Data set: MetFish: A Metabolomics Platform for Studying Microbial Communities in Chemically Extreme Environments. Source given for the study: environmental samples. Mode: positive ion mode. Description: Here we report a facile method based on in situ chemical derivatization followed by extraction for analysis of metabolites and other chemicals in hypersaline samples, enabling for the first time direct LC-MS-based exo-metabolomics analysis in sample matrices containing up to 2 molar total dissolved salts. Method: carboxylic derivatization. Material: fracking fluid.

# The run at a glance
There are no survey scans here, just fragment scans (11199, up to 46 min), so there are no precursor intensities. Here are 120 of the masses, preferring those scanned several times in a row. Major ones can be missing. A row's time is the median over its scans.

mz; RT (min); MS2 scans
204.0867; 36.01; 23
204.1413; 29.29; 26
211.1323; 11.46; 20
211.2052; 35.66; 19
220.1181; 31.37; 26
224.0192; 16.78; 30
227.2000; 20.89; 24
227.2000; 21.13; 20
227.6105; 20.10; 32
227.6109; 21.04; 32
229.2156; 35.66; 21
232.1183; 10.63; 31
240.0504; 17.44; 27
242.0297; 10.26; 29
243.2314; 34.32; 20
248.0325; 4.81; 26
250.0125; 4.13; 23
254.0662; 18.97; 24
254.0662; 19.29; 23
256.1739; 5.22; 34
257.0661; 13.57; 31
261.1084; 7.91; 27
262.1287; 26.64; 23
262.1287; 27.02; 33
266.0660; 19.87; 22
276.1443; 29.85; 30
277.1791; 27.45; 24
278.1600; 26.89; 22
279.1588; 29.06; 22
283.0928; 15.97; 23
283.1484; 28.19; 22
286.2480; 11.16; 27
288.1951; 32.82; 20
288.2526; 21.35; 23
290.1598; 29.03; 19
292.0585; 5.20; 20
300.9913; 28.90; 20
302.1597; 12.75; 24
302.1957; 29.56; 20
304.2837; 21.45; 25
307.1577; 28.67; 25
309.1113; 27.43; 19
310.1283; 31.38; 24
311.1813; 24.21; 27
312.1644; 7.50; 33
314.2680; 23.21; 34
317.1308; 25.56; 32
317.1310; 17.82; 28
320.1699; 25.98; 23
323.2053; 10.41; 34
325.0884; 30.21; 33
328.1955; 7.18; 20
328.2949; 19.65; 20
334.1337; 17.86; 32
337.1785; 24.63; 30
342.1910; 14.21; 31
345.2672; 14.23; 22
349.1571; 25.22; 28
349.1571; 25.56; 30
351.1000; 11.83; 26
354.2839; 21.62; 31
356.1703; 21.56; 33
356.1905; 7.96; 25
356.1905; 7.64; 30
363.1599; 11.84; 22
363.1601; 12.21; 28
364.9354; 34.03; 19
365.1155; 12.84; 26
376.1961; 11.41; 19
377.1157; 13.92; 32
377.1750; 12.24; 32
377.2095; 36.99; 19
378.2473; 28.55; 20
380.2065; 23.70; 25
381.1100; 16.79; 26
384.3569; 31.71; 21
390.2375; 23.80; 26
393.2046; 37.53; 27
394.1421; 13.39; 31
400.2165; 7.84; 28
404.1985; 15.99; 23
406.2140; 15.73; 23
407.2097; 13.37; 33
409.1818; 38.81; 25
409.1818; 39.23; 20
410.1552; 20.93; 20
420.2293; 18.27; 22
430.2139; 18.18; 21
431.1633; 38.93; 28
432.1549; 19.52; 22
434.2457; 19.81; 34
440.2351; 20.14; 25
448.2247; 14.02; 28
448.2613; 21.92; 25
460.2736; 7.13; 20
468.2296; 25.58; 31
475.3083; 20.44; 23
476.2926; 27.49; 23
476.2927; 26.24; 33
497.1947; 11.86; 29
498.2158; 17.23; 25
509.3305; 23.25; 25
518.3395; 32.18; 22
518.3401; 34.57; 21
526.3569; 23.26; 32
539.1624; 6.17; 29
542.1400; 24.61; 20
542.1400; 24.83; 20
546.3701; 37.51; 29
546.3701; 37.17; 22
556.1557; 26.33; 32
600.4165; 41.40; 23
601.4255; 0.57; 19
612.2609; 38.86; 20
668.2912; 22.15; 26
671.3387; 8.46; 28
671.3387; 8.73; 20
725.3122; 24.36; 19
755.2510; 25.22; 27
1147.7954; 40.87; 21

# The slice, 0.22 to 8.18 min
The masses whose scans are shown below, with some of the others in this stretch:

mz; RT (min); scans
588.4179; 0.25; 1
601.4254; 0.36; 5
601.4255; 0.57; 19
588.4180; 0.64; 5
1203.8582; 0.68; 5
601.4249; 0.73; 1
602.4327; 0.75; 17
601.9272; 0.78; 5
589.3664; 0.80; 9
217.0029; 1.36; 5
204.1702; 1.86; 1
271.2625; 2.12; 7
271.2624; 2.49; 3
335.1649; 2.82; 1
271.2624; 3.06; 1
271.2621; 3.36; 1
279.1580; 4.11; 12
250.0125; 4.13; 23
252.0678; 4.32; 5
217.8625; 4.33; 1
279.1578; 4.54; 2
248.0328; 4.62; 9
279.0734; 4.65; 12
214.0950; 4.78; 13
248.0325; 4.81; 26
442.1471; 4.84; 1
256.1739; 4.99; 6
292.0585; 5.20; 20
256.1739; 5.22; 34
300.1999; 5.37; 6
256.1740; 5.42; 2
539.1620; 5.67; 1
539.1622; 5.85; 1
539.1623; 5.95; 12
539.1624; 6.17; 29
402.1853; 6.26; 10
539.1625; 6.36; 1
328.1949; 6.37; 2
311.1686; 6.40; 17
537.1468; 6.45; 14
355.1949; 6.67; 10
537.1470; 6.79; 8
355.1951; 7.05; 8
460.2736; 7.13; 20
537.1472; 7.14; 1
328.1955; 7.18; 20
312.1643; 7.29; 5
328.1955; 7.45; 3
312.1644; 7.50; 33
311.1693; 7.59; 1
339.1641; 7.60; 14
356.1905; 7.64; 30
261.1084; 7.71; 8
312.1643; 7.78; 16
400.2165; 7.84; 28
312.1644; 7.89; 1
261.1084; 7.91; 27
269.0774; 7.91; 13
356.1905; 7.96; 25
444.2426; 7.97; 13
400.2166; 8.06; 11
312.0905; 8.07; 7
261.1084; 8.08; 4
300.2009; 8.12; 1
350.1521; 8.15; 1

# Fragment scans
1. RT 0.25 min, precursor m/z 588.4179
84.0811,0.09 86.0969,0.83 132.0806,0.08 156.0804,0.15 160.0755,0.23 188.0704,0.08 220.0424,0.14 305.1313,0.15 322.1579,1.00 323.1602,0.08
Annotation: Low-mass fragments fit 156.0804 C11H10N+, 132.0806 C9H10N+, 86.0969 C5H12N+, 84.0811 C5H10N+.

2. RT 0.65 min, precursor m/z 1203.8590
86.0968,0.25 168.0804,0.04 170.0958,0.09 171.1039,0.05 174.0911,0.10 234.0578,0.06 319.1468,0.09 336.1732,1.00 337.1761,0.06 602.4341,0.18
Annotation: Best ion formula, uncertain: C70H119N6O6S2+.
Peaks:
  86.0968 C5H12N+
  170.0958 C12H12N+
  174.0911 C11H12NO+
  234.0578 C12H12NO2S+
Candidates for C35H59N3O3S [2M+H]+, with the chance of each:
  CCCCCCCCCCCCCCCCCC(=O)NCCCCCNS(=O)(=O)c1cccc2c(N(C)C)cccc12 (in silico): 0.22
  other: 0.78

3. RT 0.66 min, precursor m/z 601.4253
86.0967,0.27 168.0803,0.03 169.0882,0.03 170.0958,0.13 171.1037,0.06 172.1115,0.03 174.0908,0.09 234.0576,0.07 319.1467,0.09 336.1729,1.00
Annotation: Low-mass fragments fit 170.0958 C12H12N+, 86.0967 C5H12N+.

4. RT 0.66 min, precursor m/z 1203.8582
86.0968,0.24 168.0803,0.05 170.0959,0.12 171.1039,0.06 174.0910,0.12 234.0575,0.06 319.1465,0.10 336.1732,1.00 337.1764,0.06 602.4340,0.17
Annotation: Best ion formula, uncertain: C70H119N6O6S2+.
Peaks:
  86.0968 C5H12N+
  170.0959 C12H12N+
  174.0910 C11H12NO+
Candidates for C35H59N3O3S [2M+H]+, with the chance of each:
  CCCCCCCCCCCCCCCCCC(=O)NCCCCCNS(=O)(=O)c1cccc2c(N(C)C)cccc12 (in silico): 0.22
  other: 0.78

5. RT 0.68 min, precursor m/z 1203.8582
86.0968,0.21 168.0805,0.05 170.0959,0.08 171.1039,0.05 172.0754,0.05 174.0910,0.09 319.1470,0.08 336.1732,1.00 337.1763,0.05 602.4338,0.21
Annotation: Best ion formula, uncertain: C70H119N6O6S2+.
Peaks:
  86.0968 C5H12N+
  170.0959 C12H12N+
  172.0754 C11H10NO+
  174.0910 C11H12NO+
Candidates for C35H59N3O3S [2M+H]+, with the chance of each:
  CCCCCCCCCCCCCCCCCC(=O)NCCCCCNS(=O)(=O)c1cccc2c(N(C)C)cccc12 (in silico): 0.22
  other: 0.78

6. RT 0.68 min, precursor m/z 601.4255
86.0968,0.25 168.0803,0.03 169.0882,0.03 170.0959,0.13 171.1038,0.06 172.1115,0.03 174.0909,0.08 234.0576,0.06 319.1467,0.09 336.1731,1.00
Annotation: Low-mass fragments fit 170.0959 C12H12N+, 86.0968 C5H12N+.

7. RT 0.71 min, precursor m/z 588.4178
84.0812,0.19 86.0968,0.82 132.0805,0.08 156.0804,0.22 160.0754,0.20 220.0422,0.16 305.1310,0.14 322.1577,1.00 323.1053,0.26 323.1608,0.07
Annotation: Low-mass fragments fit 156.0804 C11H10N+, 132.0805 C9H10N+, 86.0968 C5H12N+, 84.0812 C5H10N+.

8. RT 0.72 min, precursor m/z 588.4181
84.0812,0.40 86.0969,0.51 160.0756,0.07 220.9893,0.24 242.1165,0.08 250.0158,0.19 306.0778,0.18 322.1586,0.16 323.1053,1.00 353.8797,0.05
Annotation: Low-mass fragments fit 86.0969 C5H12N+, 84.0812 C5H10N+.

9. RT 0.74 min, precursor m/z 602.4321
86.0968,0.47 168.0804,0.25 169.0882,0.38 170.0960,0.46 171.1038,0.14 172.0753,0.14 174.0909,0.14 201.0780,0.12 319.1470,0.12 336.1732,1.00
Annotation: Ion C35H60N3O3S+, likely [M+H]+ of C35H59N3O3S; structure open. Likely class: Naphthalenes.
Peaks:
  86.0968 C5H12N+
  169.0882 C12H11N+•
  170.0960 C12H12N+
  171.1038 C12H13N+•
  172.0753 C11H10NO+
  174.0909 C11H12NO+
  201.0780 C12H11NO2+•
  336.1732 C17H26N3O2S+
Candidates for C35H59N3O3S [M+H]+, with the chance of each:
  CCCCCCCCCCCCCCCCCC(=O)NCCCCCNS(=O)(=O)c1cccc2c(N(C)C)cccc12 (in silico): 0.21
  other: 0.79

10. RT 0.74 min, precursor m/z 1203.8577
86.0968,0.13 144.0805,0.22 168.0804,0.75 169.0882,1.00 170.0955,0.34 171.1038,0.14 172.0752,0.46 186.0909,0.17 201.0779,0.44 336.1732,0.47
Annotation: Ion C70H119N6O6S2+, likely [2M+H]+ of C35H59N3O3S; structure open. This ion alone may not settle the call.
Peaks:
  86.0968 C5H12N+
  144.0805 C10H10N+
  169.0882 C12H11N+•
  171.1038 C12H13N+•
  172.0752 C11H10NO+
  186.0909 C12H12NO+

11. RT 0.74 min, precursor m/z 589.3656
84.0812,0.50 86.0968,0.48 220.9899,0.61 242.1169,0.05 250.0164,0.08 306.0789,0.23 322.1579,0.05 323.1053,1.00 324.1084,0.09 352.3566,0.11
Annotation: Ion C33H53N2O5S+, likely [M+H]+ of C33H52N2O5S; structure open.
Peaks:
  84.0812 C5H10N+
  86.0968 C5H12N+
  242.1169 C15H16NO2+
  250.0164 C11H8NO4S+
  306.0789 C15H16NO4S+
  322.1579 C24H20N+
  352.3566 C23H46NO+

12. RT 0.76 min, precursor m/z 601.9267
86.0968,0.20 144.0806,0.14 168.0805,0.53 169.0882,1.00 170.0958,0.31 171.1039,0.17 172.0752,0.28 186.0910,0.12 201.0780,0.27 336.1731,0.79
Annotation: Low-mass fragments fit 144.0806 C10H10N+, 86.0968 C5H12N+.

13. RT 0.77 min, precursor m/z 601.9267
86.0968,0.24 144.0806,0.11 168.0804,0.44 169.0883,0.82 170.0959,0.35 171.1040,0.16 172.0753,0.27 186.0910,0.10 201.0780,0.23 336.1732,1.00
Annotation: Low-mass fragments fit 170.0959 C12H12N+, 144.0806 C10H10N+, 86.0968 C5H12N+.

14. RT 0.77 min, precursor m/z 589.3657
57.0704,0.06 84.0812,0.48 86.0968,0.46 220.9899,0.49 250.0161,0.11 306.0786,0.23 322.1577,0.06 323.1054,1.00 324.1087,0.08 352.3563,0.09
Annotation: Ion C33H53N2O5S+, likely [M+H]+ of C33H52N2O5S; structure open.
Peaks:
  57.0704 C4H9+
  84.0812 C5H10N+
  86.0968 C5H12N+
  250.0161 C11H8NO4S+
  306.0786 C15H16NO4S+
  322.1577 C24H20N+
  352.3563 C23H46NO+

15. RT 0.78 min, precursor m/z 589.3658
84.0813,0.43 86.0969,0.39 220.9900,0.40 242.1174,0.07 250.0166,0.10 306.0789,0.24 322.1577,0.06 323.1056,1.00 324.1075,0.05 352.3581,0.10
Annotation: Ion C33H53N2O5S+, likely [M+H]+ of C33H52N2O5S; structure open.
Peaks:
  84.0813 C5H10N+
  86.0969 C5H12N+
  242.1174 C15H16NO2+
  250.0166 C11H8NO4S+
  306.0789 C15H16NO4S+
  322.1577 C24H20N+
  352.3581 C23H46NO+

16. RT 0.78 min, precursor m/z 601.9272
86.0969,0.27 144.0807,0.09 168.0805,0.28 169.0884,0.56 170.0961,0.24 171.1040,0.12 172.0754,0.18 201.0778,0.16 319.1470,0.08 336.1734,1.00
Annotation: Low-mass fragments fit 170.0961 C12H12N+, 144.0807 C10H10N+, 86.0969 C5H12N+.

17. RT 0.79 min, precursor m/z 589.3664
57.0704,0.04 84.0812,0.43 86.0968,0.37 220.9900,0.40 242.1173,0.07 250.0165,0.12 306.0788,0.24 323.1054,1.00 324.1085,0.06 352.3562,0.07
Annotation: Ion C33H53N2O5S+, likely [M+H]+ of C33H52N2O5S; structure open.
Peaks:
  57.0704 C4H9+
  84.0812 C5H10N+
  86.0968 C5H12N+
  242.1173 C15H16NO2+
  250.0165 C11H8NO4S+
  306.0788 C15H16NO4S+
  352.3562 C23H46NO+

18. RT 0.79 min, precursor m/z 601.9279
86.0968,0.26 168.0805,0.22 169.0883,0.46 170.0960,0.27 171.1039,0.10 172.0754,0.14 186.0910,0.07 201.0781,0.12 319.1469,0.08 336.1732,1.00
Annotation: Low-mass fragments fit 170.0960 C12H12N+, 86.0968 C5H12N+.

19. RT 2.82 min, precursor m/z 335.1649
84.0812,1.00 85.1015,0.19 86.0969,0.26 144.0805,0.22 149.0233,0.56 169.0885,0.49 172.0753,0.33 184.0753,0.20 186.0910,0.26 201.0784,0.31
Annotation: Low-mass fragments fit 144.0805 C10H10N+, 86.0969 C5H12N+, 85.1015 C6H13+, 84.0812 C5H10N+.

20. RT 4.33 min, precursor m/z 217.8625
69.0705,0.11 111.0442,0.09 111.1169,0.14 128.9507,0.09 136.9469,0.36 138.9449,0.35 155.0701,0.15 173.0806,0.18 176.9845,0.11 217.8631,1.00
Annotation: No annotation.

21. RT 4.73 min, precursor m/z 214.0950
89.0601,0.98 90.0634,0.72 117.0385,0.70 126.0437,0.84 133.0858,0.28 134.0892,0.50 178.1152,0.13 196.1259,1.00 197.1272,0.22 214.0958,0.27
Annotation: Low-mass fragments fit 89.0601 C4H9O2+.

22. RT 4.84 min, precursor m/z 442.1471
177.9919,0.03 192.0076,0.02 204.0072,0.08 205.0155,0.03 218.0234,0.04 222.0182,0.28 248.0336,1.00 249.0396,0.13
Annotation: Ranked ion formulas (unconfirmed): C23H24NO8+, score 0.65; C15H28N3O10S+, score 0.09.

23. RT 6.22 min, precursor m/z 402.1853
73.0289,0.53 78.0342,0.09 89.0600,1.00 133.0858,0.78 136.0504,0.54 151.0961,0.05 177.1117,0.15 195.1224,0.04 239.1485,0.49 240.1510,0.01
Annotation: Ranked ion formulas (unconfirmed): C17H28N3O8+, score 0.35. Low-mass fragments fit 89.0600 C4H9O2+, 78.0342 C5H4N+, 73.0289 C3H5O2+.

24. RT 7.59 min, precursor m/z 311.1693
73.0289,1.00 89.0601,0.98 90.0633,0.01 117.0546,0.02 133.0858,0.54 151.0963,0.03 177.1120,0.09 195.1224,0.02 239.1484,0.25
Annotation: Likely O=COCCOCCOCCOCCOCCOCCO (C13H26O8, [M+H]+).
Peaks:
  73.0289 C3H5O2+
  89.0601 C4H9O2+
  133.0858 C6H13O3+
  177.1120 C8H17O4+
  239.1484 C10H23O6+ (loss of C3H4O2)
Candidates for C13H26O8 [M+H]+, with the chance of each:
  O=COCCOCCOCCOCCOCCOCCO: 0.71
  O=C(O)CCOCCOCCOCCOCCOCCO: 0.03
  other: 0.26

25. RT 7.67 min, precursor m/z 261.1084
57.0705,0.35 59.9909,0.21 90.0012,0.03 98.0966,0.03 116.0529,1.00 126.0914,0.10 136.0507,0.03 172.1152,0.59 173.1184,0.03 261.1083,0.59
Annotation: Ranked ion formulas (unconfirmed): C11H21N2OS2+, score 0.66. Top candidate: [M+H]+ of C11H20N2OS2. Under C11H21N2OS2+: fragment formulas: 172.1152 C9H18NS+, 126.0914 C7H12NO+, 116.0529 C5H10NS+, 59.9909 CH2NS+, 57.0705 C4H9+.

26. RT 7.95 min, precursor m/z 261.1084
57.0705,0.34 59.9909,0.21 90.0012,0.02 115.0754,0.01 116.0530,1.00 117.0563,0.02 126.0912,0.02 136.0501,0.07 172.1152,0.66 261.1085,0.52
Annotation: The ion is C13H18NaO4+. This ion alone may not settle the call. Much of the strong signal is not assigned to this ion.

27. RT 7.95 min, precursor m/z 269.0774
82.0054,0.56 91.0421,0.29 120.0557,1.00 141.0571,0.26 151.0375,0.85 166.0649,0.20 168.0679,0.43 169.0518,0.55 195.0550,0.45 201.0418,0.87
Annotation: Best ion formula, uncertain: C12H9N6O2+.
Peaks:
  82.0054 C4H2O2+•
  91.0421 C6H5N+•
  120.0557 C6H6N3+
  151.0375 C6H5N3O2+•
  169.0518 C9H5N4+
  201.0418 C9H5N4O2+ (loss of C3H4N2)
Candidates for C12H8N6O2 [M+H]+, with the chance of each:
  5-(benzotriazol-1-yloxy)-2H-benzotriazol-4-ol, Oc1c(On2nnc3ccccc32)ccc2n[nH]nc12: 0.20
  O=[N+]([O-])c1ccccc1N=Nn1nnc2ccccc21 (in silico): 0.07
  other: 0.73

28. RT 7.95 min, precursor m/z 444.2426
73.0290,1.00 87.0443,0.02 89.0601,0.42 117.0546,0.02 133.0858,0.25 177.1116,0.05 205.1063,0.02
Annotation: Ion C18H38NO11+, likely [M+NH4]+ of C18H34O11; structure open. Likely class: Carboxylic acids and derivatives.
Peaks:
  73.0290 C3H5O2+
  89.0601 C4H9O2+
  133.0858 C6H13O3+
  177.1116 C8H17O4+
Candidates for C18H34O11 [M+NH4]+, with the chance of each:
  O=C(O)CCOCCOCCOCCOCCOCCOCCOCCC(=O)O: 0.15
  O=COCCOCCOCCOCCOCCOCCOCCOCCOC=O (in silico): 0.14
  other: 0.71

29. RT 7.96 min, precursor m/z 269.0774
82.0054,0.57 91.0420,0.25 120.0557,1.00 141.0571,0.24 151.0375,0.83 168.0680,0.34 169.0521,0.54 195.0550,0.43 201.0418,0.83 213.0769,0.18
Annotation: Best ion formula, uncertain: C12H9N6O2+.
Peaks:
  82.0054 C4H2O2+•
  91.0420 C6H5N+•
  120.0557 C6H6N3+
  151.0375 C6H5N3O2+•
  201.0418 C9H5N4O2+ (loss of C3H4N2)
  213.0769 C11H9N4O+ (loss of CN2O)
Candidates for C12H8N6O2 [M+H]+, with the chance of each:
  5-(benzotriazol-1-yloxy)-2H-benzotriazol-4-ol, Oc1c(On2nnc3ccccc32)ccc2n[nH]nc12: 0.20
  O=[N+]([O-])c1ccccc1N=Nn1nnc2ccccc21 (in silico): 0.07
  other: 0.73

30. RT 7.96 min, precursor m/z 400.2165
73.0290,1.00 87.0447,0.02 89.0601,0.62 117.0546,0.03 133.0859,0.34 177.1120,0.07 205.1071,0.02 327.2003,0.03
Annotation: Best ion formula, uncertain: C16H34NO10+.
Peaks:
  73.0290 C3H5O2+
  89.0601 C4H9O2+
  133.0859 C6H13O3+
  177.1120 C8H17O4+
Candidates for C16H30O10 [M+NH4]+, with the chance of each:
  O=C(O)CCOCCOCCOCCOCCOCCOCCC(=O)O: 0.38
  O=COCCOCCOCCOCCOCCOCCOCCOC=O (in silico): 0.03
  other: 0.59

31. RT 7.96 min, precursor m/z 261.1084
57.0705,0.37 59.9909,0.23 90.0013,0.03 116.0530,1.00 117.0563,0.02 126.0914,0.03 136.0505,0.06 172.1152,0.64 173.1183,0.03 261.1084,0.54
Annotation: The ion is C13H18NaO4+. This ion alone may not settle the call. Much of the strong signal is not assigned to this ion.

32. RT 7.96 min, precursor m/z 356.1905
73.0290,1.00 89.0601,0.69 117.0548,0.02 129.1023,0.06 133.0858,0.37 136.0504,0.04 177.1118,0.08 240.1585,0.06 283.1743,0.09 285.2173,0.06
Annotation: Ion C14H30NO9+, likely [M+NH4]+ of C14H26O9; structure open.
Peaks:
  73.0290 C3H5O2+
  89.0601 C4H9O2+
  133.0858 C6H13O3+
  177.1118 C8H17O4+
  240.1585 C13H22NO3+
  283.1743 C12H27O7+ (loss of C2H3NO2)
Candidates for C14H26O9 [M+NH4]+, with the chance of each:
  O=C(O)CCOCCOCCOCCOCCOCCC(=O)O: 0.34
  O=COCCOCCOCCOCCOCCOCCOC=O (in silico): 0.06
  other: 0.60

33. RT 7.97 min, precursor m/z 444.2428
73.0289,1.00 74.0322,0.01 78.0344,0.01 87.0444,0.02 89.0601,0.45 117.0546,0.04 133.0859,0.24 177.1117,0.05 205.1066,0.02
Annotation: Ion C18H38NO11+, likely [M+NH4]+ of C18H34O11; structure open.
Peaks:
  73.0289 C3H5O2+
  89.0601 C4H9O2+
  133.0859 C6H13O3+
  177.1117 C8H17O4+
Candidates for C18H34O11 [M+NH4]+, with the chance of each:
  O=C(O)CCOCCOCCOCCOCCOCCOCCOCCC(=O)O: 0.15
  O=COCCOCCOCCOCCOCCOCCOCCOCCOC=O (in silico): 0.14
  other: 0.71

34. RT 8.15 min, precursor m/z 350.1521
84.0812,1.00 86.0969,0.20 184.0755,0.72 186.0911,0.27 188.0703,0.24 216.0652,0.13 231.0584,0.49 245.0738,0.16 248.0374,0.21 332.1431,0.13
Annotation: Ranked ion formulas (unconfirmed): C17H24N3O3S+, score 0.76. Top candidate: [M+H]+ of C17H23N3O3S. Under C17H24N3O3S+: peaks explained: 332.1431 C17H22N3O2S+, 248.0374 C12H10NO3S+, 245.0738 C13H13N2OS+, 231.0584 C12H11N2OS+, 216.0652 C12H10NO3+, 188.0703 C11H10NO2+, 186.0911 C12H12NO+, 86.0969 C5H12N+, 84.0812 C5H10N+. Losses from the precursor: H2O to 332.1431.

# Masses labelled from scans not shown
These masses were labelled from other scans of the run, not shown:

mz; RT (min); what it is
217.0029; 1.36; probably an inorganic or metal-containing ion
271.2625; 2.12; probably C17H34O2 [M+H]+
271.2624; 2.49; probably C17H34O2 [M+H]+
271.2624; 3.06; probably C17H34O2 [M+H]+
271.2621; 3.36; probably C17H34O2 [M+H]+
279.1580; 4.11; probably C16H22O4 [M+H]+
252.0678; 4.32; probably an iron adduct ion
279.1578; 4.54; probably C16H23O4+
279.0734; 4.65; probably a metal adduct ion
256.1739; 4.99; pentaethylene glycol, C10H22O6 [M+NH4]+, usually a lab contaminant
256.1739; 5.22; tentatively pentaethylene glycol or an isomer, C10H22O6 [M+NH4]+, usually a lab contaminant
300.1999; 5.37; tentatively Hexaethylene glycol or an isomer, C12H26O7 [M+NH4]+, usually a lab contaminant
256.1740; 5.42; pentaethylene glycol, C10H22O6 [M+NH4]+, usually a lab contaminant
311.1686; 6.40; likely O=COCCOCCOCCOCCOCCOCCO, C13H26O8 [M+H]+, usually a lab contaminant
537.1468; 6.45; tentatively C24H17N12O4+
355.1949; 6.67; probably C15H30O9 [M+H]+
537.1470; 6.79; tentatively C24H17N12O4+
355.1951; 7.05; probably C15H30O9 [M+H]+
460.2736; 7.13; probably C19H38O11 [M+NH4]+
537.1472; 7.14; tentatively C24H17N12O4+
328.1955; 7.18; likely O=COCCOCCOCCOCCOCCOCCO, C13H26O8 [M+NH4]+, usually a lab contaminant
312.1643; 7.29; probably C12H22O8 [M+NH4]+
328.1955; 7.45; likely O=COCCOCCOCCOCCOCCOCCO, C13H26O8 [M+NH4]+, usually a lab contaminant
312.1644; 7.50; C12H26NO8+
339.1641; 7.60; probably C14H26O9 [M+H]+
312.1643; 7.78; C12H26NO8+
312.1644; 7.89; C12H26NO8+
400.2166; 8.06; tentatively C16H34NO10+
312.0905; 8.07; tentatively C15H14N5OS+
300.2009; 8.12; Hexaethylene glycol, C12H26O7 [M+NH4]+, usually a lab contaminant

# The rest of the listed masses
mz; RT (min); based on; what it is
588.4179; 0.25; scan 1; unlabelled
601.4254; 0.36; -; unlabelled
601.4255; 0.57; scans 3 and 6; unlabelled
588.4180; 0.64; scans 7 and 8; unlabelled
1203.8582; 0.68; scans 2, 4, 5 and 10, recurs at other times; probably C35H59N3O3S [2M+H]+ (perhaps background, or a peak's tail)
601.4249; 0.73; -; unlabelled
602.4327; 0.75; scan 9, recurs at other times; probably C35H59N3O3S [M+H]+ (perhaps background, or a peak's tail)
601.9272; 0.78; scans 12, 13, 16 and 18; unlabelled
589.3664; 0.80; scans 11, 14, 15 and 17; probably C33H52N2O5S [M+H]+
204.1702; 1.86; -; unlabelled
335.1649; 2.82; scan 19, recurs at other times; unlabelled (perhaps background, or a peak's tail)
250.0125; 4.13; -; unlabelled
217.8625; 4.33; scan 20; unlabelled
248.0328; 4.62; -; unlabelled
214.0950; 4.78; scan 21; unlabelled
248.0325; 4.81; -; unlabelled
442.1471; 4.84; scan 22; unlabelled
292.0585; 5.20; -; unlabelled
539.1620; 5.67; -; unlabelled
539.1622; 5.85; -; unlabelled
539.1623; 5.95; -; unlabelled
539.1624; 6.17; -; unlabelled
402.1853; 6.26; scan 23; unlabelled
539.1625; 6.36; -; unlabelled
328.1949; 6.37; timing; probably [M+NH4]+ of the molecule that gives 311.1686 (likely O=COCCOCCOCCOCCOCCOCCO), usually a lab contaminant
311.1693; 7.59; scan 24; likely O=COCCOCCOCCOCCOCCOCCO, C13H26O8 [M+H]+, usually a lab contaminant
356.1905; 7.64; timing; probably [M+NH4]+ of the molecule that gives 339.1641 (C14H26O9)
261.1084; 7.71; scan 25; unlabelled
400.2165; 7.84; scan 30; tentatively C16H34NO10+
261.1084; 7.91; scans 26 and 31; probably C13H18NaO4+ (the spectrum may be mixed)
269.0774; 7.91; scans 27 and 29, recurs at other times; tentatively C12H9N6O2+ (perhaps background, or a peak's tail)
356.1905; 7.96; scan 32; probably C14H26O9 [M+NH4]+
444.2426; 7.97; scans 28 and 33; probably C18H34O11 [M+NH4]+
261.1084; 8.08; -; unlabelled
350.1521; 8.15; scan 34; unlabelled

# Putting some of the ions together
- At 6.40 min, 2 masses probably come from one molecule, likely O=COCCOCCOCCOCCOCCOCCO (C13H26O8), usually a lab contaminant: 311.1686 [M+H]+ and 328.1949 [M+NH4]+.
- At 7.60 min, 2 masses probably come from one molecule, C14H26O9: 339.1641 [M+H]+ and 356.1905 [M+NH4]+.